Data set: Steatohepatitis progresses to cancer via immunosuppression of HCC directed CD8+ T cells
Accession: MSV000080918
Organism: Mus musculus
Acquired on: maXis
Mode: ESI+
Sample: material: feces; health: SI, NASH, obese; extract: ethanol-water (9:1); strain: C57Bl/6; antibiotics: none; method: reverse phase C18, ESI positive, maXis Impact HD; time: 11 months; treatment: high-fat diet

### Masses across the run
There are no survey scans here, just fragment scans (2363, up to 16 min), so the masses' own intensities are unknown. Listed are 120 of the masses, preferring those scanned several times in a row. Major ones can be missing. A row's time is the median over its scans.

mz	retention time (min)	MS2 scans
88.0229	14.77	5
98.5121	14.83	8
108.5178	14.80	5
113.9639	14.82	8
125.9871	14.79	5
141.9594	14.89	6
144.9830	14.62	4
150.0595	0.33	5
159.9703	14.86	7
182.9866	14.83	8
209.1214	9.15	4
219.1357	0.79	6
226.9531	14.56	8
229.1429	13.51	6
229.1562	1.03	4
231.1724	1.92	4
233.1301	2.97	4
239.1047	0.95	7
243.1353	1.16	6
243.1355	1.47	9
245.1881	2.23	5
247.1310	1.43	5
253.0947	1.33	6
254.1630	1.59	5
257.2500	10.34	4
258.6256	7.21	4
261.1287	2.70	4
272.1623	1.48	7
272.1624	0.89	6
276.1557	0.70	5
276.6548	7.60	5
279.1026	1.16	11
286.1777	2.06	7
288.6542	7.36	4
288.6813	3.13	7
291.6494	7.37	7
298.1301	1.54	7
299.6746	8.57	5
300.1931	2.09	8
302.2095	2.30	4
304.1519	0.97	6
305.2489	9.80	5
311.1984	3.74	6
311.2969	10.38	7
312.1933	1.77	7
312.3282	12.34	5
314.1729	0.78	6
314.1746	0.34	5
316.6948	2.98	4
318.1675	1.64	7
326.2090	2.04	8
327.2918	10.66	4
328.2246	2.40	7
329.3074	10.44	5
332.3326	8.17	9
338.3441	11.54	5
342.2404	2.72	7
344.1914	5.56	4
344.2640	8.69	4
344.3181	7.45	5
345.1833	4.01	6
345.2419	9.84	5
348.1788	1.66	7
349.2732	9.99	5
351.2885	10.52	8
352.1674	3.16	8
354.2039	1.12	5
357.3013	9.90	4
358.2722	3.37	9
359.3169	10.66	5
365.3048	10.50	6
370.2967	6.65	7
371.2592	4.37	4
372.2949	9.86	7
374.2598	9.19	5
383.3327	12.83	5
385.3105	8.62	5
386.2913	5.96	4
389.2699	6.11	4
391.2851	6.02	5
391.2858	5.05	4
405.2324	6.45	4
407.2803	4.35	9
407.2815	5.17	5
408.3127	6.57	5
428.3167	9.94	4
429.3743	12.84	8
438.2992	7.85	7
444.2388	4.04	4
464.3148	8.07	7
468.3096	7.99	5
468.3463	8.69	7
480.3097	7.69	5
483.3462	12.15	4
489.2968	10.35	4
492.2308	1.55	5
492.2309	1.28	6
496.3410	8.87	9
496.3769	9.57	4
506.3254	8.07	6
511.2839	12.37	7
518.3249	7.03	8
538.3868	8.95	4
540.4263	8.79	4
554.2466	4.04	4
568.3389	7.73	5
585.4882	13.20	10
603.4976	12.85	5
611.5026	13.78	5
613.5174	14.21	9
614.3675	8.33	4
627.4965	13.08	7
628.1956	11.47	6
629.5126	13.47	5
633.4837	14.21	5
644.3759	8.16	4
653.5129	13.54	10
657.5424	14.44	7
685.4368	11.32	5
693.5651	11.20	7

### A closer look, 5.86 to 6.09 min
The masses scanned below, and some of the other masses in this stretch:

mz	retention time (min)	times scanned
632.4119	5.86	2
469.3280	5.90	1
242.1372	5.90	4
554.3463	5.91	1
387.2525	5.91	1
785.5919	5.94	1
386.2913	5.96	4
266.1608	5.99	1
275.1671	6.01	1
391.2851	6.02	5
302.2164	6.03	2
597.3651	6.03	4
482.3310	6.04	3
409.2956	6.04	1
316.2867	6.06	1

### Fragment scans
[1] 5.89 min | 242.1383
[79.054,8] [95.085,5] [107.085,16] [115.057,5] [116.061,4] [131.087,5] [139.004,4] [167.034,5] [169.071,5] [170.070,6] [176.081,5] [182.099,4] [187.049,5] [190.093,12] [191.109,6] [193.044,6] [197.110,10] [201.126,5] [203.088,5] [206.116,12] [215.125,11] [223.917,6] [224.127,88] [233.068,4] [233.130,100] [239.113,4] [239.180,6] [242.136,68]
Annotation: Losses from the precursor: H2O to 224.127, 2 H2O to 206.116. Formula: undetermined. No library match.

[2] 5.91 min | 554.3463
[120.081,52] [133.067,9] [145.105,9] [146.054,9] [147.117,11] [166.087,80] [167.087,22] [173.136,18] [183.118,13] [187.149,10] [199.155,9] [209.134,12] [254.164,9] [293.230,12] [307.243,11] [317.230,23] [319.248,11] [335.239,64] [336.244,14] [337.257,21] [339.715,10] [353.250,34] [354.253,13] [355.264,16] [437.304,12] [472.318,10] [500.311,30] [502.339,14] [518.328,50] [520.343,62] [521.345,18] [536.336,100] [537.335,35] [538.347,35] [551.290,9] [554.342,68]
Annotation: Losses from the precursor: H2O to 536.336, 2 H2O to 518.328, 3 H2O to 500.311. Candidate ion formulas, none certain: C26H53NO9P+ 0.70. If right, neutral C26H52NO9P, [M+H]+. Under C26H53NO9P+: assigned ions: 536.336 C26H51NO8P+, 518.328 C26H49NO7P+, 500.311 C26H47NO6P+, 472.318 C25H47NO5P+, 437.304 C22H46O6P+, 337.257 C17H37O6+, 335.239 C17H36O4P+, 319.248 C17H35O5+, 317.230 C17H33O5+, 307.243 C16H36O3P+, 209.134 C16H17+, 187.149 C14H19+, 183.118 C14H15+, 167.087 C13H11+, 166.087 C9H12NO2+, 147.117 C11H15+, 120.081 C8H10N+. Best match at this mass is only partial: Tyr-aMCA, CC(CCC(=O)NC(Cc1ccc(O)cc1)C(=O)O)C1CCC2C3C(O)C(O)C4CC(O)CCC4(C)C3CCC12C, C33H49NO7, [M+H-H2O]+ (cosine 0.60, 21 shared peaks). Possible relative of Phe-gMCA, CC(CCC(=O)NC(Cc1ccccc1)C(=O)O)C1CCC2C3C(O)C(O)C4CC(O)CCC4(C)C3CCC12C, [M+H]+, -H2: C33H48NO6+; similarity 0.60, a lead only.

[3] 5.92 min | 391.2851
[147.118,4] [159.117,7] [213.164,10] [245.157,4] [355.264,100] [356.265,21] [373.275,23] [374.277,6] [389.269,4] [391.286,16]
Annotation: Composition C24H39O4+; not identified further. (p = 1.00). Class: Steroids and steroid derivatives.
Peak formulas, by exact mass: 391.286 = C24H39O4+ (precursor); 373.275 = C24H37O3+; 355.264 = C24H35O2+; 245.157 = C16H21O2+; 213.164 = C16H21+; 159.117 = C12H15+; 147.118 = C11H15+

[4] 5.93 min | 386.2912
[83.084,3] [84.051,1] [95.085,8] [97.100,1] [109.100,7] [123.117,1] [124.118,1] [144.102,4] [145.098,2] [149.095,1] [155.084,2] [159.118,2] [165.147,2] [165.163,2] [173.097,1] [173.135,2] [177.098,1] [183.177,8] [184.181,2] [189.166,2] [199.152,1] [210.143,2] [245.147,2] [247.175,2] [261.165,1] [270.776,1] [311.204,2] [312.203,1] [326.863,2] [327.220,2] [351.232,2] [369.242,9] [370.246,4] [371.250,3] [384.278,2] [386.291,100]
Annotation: Best ion formula, uncertain: C21H40NO5+. This scan alone may not settle the call.

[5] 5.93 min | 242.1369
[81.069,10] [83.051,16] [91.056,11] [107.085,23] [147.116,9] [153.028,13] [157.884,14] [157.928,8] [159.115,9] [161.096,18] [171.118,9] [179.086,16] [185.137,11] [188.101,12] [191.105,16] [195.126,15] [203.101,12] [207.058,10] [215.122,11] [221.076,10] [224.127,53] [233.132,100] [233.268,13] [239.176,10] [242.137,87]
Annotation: Losses from the precursor: H2O to 224.127. By mass alone: 83.051 C5H7O+. Formula: undetermined. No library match.

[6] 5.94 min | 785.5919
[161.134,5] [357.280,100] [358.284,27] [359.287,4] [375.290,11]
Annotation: Composition C48H81O8+; not identified further. (p = 1.00). Class: Steroids and steroid derivatives.
Peak formulas, by exact mass: 375.290 = C24H39O3+; 357.280 = C24H37O2+; 161.134 = C12H17+

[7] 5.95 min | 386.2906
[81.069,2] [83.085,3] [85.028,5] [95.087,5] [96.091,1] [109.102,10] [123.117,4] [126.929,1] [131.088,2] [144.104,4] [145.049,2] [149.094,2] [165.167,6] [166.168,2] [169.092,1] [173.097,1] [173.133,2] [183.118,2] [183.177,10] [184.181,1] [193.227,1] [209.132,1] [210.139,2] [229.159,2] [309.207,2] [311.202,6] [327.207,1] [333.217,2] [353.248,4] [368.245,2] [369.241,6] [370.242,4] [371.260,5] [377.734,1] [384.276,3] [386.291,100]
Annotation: CAR 14:1;O, C21H39NO5, [M+H]+; acylcarnitine by its class-specific fragments.
Peak formulas, by exact mass: 386.291 = C21H40NO5+ (precursor); 309.207 = C18H29O4+; 209.132 = C16H17+; 183.177 = C12H23O+; 183.118 = C14H15+; 173.133 = C13H17+; 173.097 = C12H13O+; 145.049 = C6H9O4+; 144.104 = C7H14NO2+; 123.117 = C9H15+; 109.102 = C8H13+; 95.087 = C7H11+; 85.028 = C4H5O2+; 83.085 = C6H11+; 81.069 = C6H9+

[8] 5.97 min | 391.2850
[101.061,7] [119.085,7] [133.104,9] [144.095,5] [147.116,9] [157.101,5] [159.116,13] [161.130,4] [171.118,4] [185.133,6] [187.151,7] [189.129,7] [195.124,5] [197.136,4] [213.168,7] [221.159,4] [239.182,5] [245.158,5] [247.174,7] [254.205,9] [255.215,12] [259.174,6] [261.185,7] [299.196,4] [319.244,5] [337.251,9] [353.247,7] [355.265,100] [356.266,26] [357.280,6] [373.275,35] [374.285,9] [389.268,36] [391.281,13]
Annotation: Composition C24H39O4+; not identified further. (p = 1.00).
Peak formulas, by exact mass: 391.281 = C24H39O4+ (precursor); 373.275 = C24H37O3+; 355.265 = C24H35O2+; 337.251 = C24H33O+; 319.244 = C24H31+; 261.185 = C17H25O2+; 189.129 = C13H17O+; 185.133 = C14H17+; 171.118 = C13H15+; 159.116 = C12H15+; 157.101 = C12H13+; 147.116 = C11H15+; 119.085 = C9H11+; 101.061 = C5H9O2+

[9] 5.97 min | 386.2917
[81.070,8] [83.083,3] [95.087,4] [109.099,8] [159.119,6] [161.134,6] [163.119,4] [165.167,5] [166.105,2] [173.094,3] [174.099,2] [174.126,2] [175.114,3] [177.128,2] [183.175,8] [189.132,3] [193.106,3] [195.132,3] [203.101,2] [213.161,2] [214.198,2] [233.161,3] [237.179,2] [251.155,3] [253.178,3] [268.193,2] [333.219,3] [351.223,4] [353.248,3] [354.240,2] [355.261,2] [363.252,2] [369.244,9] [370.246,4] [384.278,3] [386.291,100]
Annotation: Composition C21H40NO5+; not identified further. This scan alone may not settle the call.

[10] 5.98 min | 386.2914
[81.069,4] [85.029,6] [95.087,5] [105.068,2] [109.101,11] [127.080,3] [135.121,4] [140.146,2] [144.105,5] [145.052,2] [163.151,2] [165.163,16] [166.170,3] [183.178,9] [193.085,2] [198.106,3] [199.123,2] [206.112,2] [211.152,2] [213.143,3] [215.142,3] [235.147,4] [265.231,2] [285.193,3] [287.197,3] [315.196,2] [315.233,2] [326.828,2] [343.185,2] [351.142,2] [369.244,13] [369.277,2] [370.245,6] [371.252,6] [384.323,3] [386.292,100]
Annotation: Best ion formula, uncertain: C21H40NO5+.

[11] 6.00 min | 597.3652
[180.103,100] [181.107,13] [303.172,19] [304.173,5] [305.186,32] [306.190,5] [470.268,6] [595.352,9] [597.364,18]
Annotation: Likely Stercobilinogen, CCC1C(=O)NC(Cc2[nH]c(Cc3[nH]c(CC4NC(=O)C(C)C4CC)c(C)c3CCC(=O)O)c(CCC(=O)O)c2C)C1C (C33H48N4O6, [M+H]+). (p = 0.71). Class: Tetrapyrroles and derivatives.
Peak formulas, by exact mass: 597.364 = C33H49N4O6+ (precursor); 180.103 = C10H14NO2+
Structure candidates for C33H48N4O6 [M+H]+, most likely first: Stercobilinogen, CCC1C(=O)NC(Cc2[nH]c(Cc3[nH]c(CC4NC(=O)C(C)C4CC)c(C)c3CCC(=O)O)c(CCC(=O)O)c2C)C1C: 0.71; not listed: 0.29

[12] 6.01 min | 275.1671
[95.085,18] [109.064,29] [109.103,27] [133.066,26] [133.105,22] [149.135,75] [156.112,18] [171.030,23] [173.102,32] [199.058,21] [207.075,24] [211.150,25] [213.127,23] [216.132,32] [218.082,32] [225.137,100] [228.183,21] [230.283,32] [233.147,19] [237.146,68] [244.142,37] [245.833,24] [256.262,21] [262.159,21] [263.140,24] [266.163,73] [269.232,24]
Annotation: Losses from the precursor: CH2O2 + H2O to 211.150. By mass alone: 109.103 C8H13+. Formula: undetermined. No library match.

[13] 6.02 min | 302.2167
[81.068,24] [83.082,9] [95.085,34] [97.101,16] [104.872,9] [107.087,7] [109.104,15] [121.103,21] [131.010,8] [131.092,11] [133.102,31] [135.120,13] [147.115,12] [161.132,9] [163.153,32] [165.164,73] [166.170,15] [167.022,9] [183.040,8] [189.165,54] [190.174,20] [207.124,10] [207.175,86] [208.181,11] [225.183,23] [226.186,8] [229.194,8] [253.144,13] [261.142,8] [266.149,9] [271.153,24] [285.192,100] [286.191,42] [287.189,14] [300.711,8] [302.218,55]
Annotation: Composition C16H32NO2S+; not identified further. (p = 0.97).
Peak formulas, by exact mass: 302.218 = C16H32NO2S+ (precursor); 285.192 = C16H29O2S+; 225.183 = C14H25O2+; 207.175 = C14H23O+; 189.165 = C14H21+; 165.164 = C12H21+; 161.132 = C12H17+; 133.102 = C10H13+; 121.103 = C9H13+; 107.087 = C8H11+; 97.101 = C7H13+; 95.085 = C7H11+; 81.068 = C6H9+

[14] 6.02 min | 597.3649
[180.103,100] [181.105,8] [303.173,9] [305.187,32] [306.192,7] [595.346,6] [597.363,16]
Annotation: Likely Stercobilinogen, CCC1C(=O)NC(Cc2[nH]c(Cc3[nH]c(CC4NC(=O)C(C)C4CC)c(C)c3CCC(=O)O)c(CCC(=O)O)c2C)C1C (C33H48N4O6, [M+H]+). (p = 0.72).
Peak formulas, by exact mass: 597.363 = C33H49N4O6+ (precursor); 305.187 = C17H25N2O3+; 180.103 = C10H14NO2+
Structure candidates for C33H48N4O6 [M+H]+, most likely first: Stercobilinogen, CCC1C(=O)NC(Cc2[nH]c(Cc3[nH]c(CC4NC(=O)C(C)C4CC)c(C)c3CCC(=O)O)c(CCC(=O)O)c2C)C1C: 0.72; not listed: 0.28

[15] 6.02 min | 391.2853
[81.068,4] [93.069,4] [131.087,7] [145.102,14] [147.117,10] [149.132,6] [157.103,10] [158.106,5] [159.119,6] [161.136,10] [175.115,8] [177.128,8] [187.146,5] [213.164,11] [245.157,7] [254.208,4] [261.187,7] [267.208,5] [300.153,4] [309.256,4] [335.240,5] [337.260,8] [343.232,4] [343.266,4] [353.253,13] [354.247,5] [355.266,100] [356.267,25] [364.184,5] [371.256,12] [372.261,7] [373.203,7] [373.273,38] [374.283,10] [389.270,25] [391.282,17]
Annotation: Composition C24H39O4+; not identified further. (p = 1.00). Class: Steroids and steroid derivatives.
Peak formulas, by exact mass: 391.282 = C24H39O4+ (precursor); 373.273 = C24H37O3+; 355.266 = C24H35O2+; 343.266 = C23H35O2+; 309.256 = C23H33+; 261.187 = C17H25O2+; 245.157 = C16H21O2+; 213.164 = C16H21+; 177.128 = C12H17O+; 159.119 = C12H15+; 157.103 = C12H13+; 149.132 = C11H17+; 147.117 = C11H15+; 145.102 = C11H13+; 131.087 = C10H11+; 93.069 = C7H9+

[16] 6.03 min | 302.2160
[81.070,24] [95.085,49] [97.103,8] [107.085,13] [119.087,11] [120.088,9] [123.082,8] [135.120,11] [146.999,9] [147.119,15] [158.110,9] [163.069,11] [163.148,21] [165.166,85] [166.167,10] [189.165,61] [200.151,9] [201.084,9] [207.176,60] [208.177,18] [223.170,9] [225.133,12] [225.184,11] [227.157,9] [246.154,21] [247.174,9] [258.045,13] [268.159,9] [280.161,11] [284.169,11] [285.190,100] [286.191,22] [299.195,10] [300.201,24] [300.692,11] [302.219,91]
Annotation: Composition C16H32NO2S+; not identified further. (p = 0.97).
Peak formulas, by exact mass: 302.219 = C16H32NO2S+ (precursor); 285.190 = C16H29O2S+; 247.174 = C13H27O2S+; 246.154 = C12H24NO2S+; 225.184 = C14H25O2+; 225.133 = C13H21OS+; 223.170 = C14H23O2+; 207.176 = C14H23O+; 189.165 = C14H21+; 163.148 = C12H19+; 147.119 = C11H15+; 123.082 = C8H11O+; 119.087 = C9H11+; 107.085 = C8H11+; 97.103 = C7H13+; 95.085 = C7H11+; 81.070 = C6H9+

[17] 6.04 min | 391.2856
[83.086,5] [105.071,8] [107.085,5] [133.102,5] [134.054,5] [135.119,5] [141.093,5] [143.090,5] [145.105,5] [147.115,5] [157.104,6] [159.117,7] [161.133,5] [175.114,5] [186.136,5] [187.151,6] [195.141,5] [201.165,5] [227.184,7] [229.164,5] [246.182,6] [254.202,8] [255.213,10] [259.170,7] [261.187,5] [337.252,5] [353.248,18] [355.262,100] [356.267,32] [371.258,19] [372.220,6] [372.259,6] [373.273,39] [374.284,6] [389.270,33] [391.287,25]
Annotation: Composition C24H39O4+; not identified further. (p = 1.00). Class: Steroids and steroid derivatives.
Peak formulas, by exact mass: 391.287 = C24H39O4+ (precursor); 373.273 = C24H37O3+; 355.262 = C24H35O2+; 337.252 = C24H33O+; 261.187 = C17H25O2+; 259.170 = C17H23O2+; 255.213 = C19H27+; 201.165 = C15H21+; 175.114 = C12H15O+; 161.133 = C12H17+; 159.117 = C12H15+; 141.093 = C8H13O2+; 135.119 = C10H15+; 133.102 = C10H13+; 107.085 = C8H11+; 105.071 = C8H9+; 83.086 = C6H11+

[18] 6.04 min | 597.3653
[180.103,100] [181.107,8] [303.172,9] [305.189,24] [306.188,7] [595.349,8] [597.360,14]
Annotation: Likely Stercobilinogen, CCC1C(=O)NC(Cc2[nH]c(Cc3[nH]c(CC4NC(=O)C(C)C4CC)c(C)c3CCC(=O)O)c(CCC(=O)O)c2C)C1C (C33H48N4O6, [M+H]+). (p = 0.71). Class: Tetrapyrroles and derivatives.
Peak formulas, by exact mass: 597.360 = C33H49N4O6+ (precursor); 306.188 = C21H24NO+; 180.103 = C10H14NO2+
Structure candidates for C33H48N4O6 [M+H]+, most likely first: Stercobilinogen, CCC1C(=O)NC(Cc2[nH]c(Cc3[nH]c(CC4NC(=O)C(C)C4CC)c(C)c3CCC(=O)O)c(CCC(=O)O)c2C)C1C: 0.71; not listed: 0.29

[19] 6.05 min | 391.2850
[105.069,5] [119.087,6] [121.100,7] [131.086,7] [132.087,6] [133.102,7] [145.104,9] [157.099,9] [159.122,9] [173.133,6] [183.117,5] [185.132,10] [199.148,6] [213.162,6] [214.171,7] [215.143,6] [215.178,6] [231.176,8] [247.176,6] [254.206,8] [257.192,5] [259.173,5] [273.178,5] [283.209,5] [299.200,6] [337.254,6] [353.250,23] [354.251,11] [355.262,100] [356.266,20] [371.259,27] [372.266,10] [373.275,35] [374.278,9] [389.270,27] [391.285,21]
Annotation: Composition C24H39O4+; not identified further. (p = 1.00). Class: Steroids and steroid derivatives.
Peak formulas, by exact mass: 391.285 = C24H39O4+ (precursor); 373.275 = C24H37O3+; 355.262 = C24H35O2+; 337.254 = C24H33O+; 259.173 = C17H23O2+; 257.192 = C18H25O+; 231.176 = C16H23O+; 215.178 = C16H23+; 215.143 = C15H19O+; 213.162 = C16H21+; 199.148 = C15H19+; 185.132 = C14H17+; 183.117 = C14H15+; 173.133 = C13H17+; 133.102 = C10H13+; 131.086 = C10H11+; 121.100 = C9H13+; 119.087 = C9H11+; 105.069 = C8H9+

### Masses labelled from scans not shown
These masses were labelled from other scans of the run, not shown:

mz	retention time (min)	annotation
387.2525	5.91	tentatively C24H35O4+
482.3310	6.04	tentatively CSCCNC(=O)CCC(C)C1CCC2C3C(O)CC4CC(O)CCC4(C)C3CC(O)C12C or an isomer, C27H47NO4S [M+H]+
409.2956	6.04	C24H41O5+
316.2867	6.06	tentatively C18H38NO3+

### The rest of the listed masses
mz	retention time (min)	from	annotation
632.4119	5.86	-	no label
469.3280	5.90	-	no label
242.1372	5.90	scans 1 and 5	no label
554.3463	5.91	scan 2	no label
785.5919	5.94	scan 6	C48H81O8+
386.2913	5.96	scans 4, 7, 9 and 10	CAR 14:1;O, C21H39NO5 [M+H]+
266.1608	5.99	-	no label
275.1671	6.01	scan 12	no label
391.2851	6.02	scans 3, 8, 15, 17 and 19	C24H39O4+
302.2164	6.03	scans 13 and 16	C16H32NO2S+
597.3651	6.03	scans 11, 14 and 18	likely Stercobilinogen, C33H48N4O6 [M+H]+